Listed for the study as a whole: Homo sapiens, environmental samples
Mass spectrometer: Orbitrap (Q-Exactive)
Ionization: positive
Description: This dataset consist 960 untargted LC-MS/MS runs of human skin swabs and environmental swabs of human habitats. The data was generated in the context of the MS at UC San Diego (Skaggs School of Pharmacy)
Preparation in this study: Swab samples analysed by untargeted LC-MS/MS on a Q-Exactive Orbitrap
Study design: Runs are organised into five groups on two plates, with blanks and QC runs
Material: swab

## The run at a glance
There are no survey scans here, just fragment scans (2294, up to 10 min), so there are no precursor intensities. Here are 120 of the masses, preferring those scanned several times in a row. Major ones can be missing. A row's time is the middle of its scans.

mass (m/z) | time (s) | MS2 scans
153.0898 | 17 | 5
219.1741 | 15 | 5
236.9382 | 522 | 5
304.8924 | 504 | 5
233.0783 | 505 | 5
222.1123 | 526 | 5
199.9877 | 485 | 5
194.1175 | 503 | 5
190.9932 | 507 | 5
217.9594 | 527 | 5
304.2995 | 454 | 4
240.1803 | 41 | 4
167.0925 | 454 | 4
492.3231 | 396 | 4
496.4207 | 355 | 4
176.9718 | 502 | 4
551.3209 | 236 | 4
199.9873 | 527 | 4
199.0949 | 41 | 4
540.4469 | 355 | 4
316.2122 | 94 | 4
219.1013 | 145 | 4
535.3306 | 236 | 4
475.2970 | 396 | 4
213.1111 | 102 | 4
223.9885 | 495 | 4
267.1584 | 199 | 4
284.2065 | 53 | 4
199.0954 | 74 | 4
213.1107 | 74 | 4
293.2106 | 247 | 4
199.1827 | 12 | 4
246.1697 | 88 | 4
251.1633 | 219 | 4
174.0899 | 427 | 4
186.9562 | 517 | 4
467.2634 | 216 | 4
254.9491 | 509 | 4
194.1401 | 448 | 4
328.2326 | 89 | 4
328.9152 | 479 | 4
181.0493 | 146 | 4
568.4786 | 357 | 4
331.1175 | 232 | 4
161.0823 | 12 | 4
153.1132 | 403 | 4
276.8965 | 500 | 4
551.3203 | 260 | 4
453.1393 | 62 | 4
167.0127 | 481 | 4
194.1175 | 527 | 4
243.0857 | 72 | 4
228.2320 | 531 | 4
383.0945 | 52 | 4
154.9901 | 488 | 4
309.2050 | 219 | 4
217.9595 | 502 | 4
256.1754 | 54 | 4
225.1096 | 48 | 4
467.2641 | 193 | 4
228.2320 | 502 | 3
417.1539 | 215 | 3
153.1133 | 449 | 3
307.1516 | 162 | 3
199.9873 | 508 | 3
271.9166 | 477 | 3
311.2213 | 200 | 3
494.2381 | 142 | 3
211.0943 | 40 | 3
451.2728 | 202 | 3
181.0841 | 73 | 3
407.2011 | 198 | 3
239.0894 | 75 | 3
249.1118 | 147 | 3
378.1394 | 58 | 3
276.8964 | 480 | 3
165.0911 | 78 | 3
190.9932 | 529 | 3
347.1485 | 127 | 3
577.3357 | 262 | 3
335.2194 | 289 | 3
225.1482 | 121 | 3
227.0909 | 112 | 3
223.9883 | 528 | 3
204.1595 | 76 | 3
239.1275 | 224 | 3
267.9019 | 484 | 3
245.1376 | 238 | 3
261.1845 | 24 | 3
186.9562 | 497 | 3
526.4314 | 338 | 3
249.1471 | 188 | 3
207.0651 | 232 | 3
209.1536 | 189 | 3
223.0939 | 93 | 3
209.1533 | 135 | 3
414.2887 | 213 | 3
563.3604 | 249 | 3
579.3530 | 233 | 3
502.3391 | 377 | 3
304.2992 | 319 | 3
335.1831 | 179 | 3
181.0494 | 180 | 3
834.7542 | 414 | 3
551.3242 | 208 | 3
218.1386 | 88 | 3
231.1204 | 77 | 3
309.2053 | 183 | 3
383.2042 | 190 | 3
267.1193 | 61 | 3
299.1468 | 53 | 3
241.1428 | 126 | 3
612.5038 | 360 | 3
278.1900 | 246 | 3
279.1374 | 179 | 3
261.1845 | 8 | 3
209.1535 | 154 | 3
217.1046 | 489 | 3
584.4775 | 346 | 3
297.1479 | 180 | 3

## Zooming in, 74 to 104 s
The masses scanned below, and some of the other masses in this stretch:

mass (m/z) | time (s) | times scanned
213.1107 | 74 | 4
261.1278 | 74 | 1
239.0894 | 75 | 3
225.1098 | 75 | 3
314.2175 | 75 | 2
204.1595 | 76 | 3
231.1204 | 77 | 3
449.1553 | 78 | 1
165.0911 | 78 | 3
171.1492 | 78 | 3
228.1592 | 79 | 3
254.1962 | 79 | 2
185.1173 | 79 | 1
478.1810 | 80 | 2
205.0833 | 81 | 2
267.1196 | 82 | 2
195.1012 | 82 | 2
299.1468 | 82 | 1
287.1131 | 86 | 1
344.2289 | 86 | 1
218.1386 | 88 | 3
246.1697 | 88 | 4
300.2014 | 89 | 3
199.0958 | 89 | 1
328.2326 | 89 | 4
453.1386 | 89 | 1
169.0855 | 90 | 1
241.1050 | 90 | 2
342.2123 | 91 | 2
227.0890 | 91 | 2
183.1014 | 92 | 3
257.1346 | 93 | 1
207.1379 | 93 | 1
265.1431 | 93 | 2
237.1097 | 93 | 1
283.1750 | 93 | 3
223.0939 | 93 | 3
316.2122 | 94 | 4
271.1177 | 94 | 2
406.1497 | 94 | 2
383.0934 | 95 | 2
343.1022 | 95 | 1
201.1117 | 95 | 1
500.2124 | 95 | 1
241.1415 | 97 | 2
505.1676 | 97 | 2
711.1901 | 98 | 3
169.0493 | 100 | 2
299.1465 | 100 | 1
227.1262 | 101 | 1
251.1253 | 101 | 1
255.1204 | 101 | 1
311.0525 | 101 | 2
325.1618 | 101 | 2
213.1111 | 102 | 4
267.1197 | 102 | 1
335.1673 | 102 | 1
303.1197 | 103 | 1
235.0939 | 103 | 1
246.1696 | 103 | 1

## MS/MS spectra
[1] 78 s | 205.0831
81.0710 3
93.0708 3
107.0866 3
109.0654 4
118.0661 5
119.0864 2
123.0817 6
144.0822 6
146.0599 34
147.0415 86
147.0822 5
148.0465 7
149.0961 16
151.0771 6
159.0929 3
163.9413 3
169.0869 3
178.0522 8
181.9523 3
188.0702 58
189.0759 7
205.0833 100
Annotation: Tentative composition C10H14NaO3+. Estimated probability 0.58.

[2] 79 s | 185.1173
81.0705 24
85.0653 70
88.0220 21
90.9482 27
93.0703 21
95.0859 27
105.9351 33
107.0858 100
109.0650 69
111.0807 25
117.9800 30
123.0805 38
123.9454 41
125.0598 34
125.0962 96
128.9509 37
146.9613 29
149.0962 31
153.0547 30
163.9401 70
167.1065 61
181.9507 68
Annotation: Losses from the precursor: H2O to 167.1065, 2 H2O to 149.0962, C2H4O2 to 125.0962. Assigned product ions: 125.0962 C8H13O+, 107.0858 C8H11+. Likely formula C10H16O3 ([M+H]+, ion C10H17O3+). Estimated probability 0.87.
Structure candidates for C10H16O3 [M+H]+, most likely first: 3-isopropenyl-6-oxoheptanoic acid, C=C(C)C(CCC(C)=O)CC(=O)O 14% | other 86%

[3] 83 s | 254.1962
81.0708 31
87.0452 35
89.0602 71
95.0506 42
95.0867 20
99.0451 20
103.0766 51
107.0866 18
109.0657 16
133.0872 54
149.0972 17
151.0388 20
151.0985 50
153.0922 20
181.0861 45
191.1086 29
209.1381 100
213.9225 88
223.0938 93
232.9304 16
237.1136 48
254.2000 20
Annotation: Losses from the precursor: C2H7N to 209.1381. Tentative composition C11H28NO5+. This scan alone may not settle the call.

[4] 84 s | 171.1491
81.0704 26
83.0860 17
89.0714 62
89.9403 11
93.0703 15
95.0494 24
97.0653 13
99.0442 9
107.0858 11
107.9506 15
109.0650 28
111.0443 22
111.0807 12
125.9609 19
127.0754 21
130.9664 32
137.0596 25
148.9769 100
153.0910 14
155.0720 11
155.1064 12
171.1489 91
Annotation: Fragments: 89.0714 C3H9N2O+, 83.0860 C6H11+, 81.0704 C6H9+. Tentative composition C9H19N2O+. Much of the strong signal is not assigned to this ion.

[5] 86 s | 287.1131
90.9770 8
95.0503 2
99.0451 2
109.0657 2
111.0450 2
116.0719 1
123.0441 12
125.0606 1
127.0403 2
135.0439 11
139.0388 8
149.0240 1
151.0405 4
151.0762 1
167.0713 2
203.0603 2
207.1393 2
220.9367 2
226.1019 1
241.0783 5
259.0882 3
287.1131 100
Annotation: Losses from the precursor: C6H10O5 to 125.0606. Peaks explained: 135.0439 C8H7O2+, 123.0441 C7H7O2+. Tentative composition C13H19O7+.

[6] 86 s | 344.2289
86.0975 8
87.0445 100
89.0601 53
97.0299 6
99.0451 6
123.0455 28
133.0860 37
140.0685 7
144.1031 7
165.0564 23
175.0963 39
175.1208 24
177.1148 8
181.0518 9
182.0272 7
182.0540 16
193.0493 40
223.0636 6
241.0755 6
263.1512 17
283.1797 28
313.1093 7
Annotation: Tentative composition C14H34NO8+. This scan alone may not settle the call. Estimated probability 0.81.

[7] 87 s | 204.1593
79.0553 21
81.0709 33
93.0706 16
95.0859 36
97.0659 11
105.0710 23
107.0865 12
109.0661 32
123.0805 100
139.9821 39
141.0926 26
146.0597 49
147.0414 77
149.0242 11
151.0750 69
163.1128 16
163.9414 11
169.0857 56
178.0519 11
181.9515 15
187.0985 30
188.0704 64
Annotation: Assigned ions: 123.0805 C8H11O+, 95.0859 C7H11+, 93.0706 C7H9+. Tentative composition C10H22NO3+. Much of the strong signal is not assigned to this ion.

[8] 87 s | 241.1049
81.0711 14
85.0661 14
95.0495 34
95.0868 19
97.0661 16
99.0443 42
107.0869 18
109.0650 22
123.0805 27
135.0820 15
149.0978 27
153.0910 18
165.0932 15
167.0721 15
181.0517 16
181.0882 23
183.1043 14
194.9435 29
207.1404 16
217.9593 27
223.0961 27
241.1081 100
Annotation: Small ions: 99.0443 C5H7O2+.

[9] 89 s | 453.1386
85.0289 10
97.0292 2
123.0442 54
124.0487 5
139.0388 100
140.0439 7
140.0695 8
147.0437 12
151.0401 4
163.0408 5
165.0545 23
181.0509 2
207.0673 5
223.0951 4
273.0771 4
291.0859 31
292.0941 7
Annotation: Losses from the precursor: C6H10O5 to 291.0859. Assigned product ions: 139.0388 C7H7O3+, 123.0442 C7H7O2+. Tentatively Catechin 7-O-glucopyranoside, OCC1OC(Oc2cc(O)c3c(c2)OC(c2ccc(O)c(O)c2)C(O)C3)C(O)C(O)C1O or a related isomer (C21H24O11, [M+H]+). Estimated probability 0.50.

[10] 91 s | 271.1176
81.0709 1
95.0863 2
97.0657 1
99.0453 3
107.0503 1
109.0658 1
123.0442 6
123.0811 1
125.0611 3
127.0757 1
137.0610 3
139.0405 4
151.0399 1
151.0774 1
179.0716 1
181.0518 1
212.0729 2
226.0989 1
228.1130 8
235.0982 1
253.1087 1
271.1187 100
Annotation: Losses from the precursor: HNCO to 228.1130, C6H10O4 to 125.0611, C6H10O5 to 109.0658, C6H8O6 to 95.0863. Small ions: 127.0757 C7H11O2+, 123.0811 C8H11O+, 123.0442 C7H7O2+.

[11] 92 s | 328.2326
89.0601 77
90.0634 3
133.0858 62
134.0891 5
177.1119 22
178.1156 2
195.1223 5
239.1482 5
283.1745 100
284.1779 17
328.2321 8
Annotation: Losses from the precursor: C2H7N to 283.1745. Assigned ions: 283.1745 C12H27O7+, 133.0858 C6H13O3+, 89.0601 C4H9O2+. Tentatively CCOCCOCCOCCOCCOCCOCCO (C14H30O7, [M+NH4]+). Estimated probability 0.62.
Structure candidates for C14H30O7 [M+NH4]+, most likely first: CCOCCOCCOCCOCCOCCOCCO 62% | other 38%

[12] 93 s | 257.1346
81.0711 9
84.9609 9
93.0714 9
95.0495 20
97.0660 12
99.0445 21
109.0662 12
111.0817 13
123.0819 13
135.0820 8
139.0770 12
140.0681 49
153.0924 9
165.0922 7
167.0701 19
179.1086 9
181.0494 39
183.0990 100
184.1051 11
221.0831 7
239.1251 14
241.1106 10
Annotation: Losses from the precursor: H2O to 239.1251.

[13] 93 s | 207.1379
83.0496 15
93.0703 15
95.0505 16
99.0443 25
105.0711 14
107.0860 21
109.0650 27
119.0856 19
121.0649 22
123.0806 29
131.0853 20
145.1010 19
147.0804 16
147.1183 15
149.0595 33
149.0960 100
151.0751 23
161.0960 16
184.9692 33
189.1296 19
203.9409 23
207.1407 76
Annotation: Losses from the precursor: C2H6O to 161.0960, C4H8 to 151.0751. Small ions: 149.0960 C10H13O+, 123.0806 C8H11O+, 121.0649 C8H9O+, 109.0650 C7H9O+, 99.0443 C5H7O2+.

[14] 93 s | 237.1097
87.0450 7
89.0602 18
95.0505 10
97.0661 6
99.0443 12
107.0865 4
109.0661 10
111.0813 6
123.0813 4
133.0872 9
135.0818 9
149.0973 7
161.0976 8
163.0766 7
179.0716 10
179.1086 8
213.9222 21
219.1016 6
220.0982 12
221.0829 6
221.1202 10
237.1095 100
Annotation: Tentative composition C11H18NaO4+. This scan alone may not settle the call.

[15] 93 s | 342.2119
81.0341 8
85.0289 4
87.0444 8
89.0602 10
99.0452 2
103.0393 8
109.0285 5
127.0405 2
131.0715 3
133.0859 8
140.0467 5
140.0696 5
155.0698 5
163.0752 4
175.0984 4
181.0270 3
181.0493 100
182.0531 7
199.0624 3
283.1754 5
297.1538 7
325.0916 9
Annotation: Peaks explained: 181.0493 C9H9O4+, 133.0859 C6H13O3+, 103.0393 C4H7O3+, 89.0602 C4H9O2+, 87.0444 C4H7O2+, 81.0341 C5H5O+. Tentative composition C14H32NO8+. Estimated probability 0.67.

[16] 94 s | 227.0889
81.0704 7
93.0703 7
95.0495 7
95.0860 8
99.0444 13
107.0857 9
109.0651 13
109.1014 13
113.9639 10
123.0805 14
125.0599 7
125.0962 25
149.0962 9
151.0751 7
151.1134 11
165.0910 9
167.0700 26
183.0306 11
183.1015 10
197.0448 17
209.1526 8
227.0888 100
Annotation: Composition C9H16NaO5+; not identified further. Another ion of the same compound would help confirm this.

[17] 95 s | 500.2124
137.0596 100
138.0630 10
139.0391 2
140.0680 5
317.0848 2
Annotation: Likely formula C23H30O11 ([M+NH4]+, ion C23H34NO11+). Estimated probability 0.99.
Structure candidates for C23H30O11 [M+NH4]+, most likely first: Hovetrichoside A, COc1cc(C(CO)C(OC2OC(CO)C(O)C(O)C2O)c2ccc(O)c(OC)c2)ccc1O 12% | COc1cc(C(CO)C(O)c2ccc(OC3OC(CO)C(O)C(O)C3O)c(OC)c2)ccc1O 11% | other 77%

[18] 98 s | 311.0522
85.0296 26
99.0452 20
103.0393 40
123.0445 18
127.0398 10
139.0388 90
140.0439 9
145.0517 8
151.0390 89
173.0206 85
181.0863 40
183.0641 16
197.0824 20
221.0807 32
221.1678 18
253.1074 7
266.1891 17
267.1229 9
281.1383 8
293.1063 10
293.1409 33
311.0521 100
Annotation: Likely formula C15H12O6 ([M+Na]+, ion C15H12NaO6+). Another ion of the same compound would help confirm this. Estimated probability 0.71.

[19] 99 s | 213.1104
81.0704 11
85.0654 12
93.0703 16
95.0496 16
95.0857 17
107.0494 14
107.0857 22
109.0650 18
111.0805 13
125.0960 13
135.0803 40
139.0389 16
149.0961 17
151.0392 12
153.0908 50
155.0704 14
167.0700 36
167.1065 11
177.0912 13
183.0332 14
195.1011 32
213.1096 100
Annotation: Losses from the precursor: H2O to 195.1011. Tentative composition C9H18NaO4+. This spectrum alone may not be enough to confirm it.

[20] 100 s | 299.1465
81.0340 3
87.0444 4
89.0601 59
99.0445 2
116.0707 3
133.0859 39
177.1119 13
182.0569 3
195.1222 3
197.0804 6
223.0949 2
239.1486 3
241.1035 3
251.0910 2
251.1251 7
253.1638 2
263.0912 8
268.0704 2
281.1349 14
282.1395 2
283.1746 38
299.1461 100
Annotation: Small ions: 133.0859 C6H13O3+, 116.0707 C5H10NO2+, 89.0601 C4H9O2+, 87.0444 C4H7O2+, 81.0340 C5H5O+.

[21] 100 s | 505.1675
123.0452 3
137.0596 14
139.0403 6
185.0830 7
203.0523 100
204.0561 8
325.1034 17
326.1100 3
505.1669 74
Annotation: Elutes with scan 17, and together they fit one molecule, C23H30O11, as [M+NH4]+ there and [M+Na]+ here. Losses from the precursor: C6H12O6 to 325.1034. Peaks explained: 325.1034 C17H18NaO5+, 203.0523 C6H12NaO6+. Tentatively Hovetrichoside A, COc1cc(C(CO)C(OC2OC(CO)C(O)C(O)C2O)c2ccc(O)c(OC)c2)ccc1O or a related isomer (C23H30O11, [M+Na]+). Estimated probability 0.62.

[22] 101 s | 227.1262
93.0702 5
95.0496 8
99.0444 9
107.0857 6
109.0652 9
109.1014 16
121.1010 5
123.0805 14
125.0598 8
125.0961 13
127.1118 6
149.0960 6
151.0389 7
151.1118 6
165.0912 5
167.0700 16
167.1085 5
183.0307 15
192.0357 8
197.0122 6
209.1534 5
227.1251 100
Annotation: Composition C10H20NaO4+; not identified further. Possibly formed in the source.

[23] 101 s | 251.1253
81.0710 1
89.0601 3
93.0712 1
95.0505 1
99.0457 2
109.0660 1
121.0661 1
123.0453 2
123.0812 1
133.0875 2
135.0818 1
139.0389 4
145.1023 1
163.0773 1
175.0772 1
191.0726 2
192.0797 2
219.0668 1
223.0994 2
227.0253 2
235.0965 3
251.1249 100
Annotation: Tentative composition C12H20NaO4+. This scan alone may not settle the call.

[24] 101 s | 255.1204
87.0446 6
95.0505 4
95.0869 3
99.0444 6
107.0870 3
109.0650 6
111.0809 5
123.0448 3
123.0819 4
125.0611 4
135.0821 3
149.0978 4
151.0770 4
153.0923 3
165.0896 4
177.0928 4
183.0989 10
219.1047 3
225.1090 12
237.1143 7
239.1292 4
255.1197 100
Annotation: Losses from the precursor: CH2O to 225.1090. Tentative composition C11H20NaO5+. Another ion of the same compound would help confirm this.

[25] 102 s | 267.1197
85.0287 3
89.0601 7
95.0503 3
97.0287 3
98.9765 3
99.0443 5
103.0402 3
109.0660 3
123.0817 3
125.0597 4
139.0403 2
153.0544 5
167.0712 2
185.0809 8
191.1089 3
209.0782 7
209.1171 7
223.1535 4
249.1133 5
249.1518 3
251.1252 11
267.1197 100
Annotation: Peaks explained: 209.1171 C12H17O3+, 209.0782 C9H14NaO4+, 185.0809 C9H13O4+, 89.0601 C4H9O2+. Tentative composition C12H20NaO5+.

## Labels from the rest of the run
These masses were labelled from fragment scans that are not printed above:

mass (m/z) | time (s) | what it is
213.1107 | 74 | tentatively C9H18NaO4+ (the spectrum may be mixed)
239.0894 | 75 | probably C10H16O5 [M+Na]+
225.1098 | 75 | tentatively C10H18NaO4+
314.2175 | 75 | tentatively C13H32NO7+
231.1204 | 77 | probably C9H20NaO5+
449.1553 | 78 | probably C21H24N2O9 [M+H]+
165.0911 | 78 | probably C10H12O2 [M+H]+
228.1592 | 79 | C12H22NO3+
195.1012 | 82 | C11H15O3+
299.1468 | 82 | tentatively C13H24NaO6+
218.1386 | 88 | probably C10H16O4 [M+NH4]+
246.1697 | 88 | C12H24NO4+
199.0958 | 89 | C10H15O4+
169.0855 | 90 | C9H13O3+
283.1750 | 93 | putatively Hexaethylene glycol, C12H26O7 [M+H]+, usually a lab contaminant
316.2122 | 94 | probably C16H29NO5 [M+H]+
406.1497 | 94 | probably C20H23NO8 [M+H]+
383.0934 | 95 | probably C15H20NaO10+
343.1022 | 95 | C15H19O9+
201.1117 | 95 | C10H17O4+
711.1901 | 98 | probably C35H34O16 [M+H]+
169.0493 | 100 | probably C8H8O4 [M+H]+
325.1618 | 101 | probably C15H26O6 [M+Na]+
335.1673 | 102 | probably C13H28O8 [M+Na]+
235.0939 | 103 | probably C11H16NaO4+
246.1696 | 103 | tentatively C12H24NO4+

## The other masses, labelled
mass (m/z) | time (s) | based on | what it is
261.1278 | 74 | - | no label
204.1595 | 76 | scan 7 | tentatively C10H22NO3+ (the spectrum may be mixed)
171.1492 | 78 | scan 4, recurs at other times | tentatively C9H19N2O+ (the spectrum may be mixed) (perhaps background, or a peak's tail)
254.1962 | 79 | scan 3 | tentatively C11H28NO5+
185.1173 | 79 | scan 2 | probably C10H16O3 [M+H]+
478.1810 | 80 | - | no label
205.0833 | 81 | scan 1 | tentatively C10H14NaO3+
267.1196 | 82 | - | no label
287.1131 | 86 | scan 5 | tentatively C13H19O7+
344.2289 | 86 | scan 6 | tentatively C14H34NO8+
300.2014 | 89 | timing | probably [M+NH4]+ of the molecule that gives 283.1750 (putatively Hexaethylene glycol), usually a lab contaminant
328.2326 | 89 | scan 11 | tentatively CCOCCOCCOCCOCCOCCOCCO, C14H30O7 [M+NH4]+, usually a lab contaminant
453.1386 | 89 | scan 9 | tentatively Catechin 7-O-glucopyranoside or an isomer, C21H24O11 [M+H]+
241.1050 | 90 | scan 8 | no label
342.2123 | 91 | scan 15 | tentatively C14H32NO8+
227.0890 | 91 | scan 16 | probably C9H16NaO5+
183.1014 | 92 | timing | probably [M+H-H2O]+ of the molecule that gives 218.1386 (C10H16O4)
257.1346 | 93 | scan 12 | no label
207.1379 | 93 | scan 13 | no label
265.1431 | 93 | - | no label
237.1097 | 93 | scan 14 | tentatively C11H18NaO4+
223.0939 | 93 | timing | probably [M+Na]+ of the molecule that gives 218.1386 (C10H16O4)
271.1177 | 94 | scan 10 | no label
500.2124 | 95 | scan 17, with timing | probably [M+NH4]+ of the molecule that gives 505.1676 (tentatively Hovetrichoside A or an isomer)
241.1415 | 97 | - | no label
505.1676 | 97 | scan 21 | tentatively Hovetrichoside A or an isomer, C23H30O11 [M+Na]+
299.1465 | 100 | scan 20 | no label
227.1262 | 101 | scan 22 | probably C10H20NaO4+
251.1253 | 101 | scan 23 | tentatively C12H20NaO4+
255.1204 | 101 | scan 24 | tentatively C11H20NaO5+
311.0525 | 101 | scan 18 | probably C15H12O6 [M+Na]+
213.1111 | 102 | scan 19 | tentatively C9H18NaO4+
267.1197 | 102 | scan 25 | tentatively C12H20NaO5+
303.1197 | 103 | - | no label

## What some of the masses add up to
- At 88 s, 3 masses probably come from one molecule, C10H16O4: 218.1386 [M+NH4]+, 223.0939 [M+Na]+ and 183.1014 [M+H-H2O]+.
- At 93 s, 2 masses probably come from one molecule, putatively Hexaethylene glycol (C12H26O7), usually a lab contaminant: 283.1750 [M+H]+ and 300.2014 [M+NH4]+.
- At 97 s, 2 masses probably come from one molecule, tentatively Hovetrichoside A or an isomer (C23H30O11): 505.1676 [M+Na]+ and 500.2124 [M+NH4]+.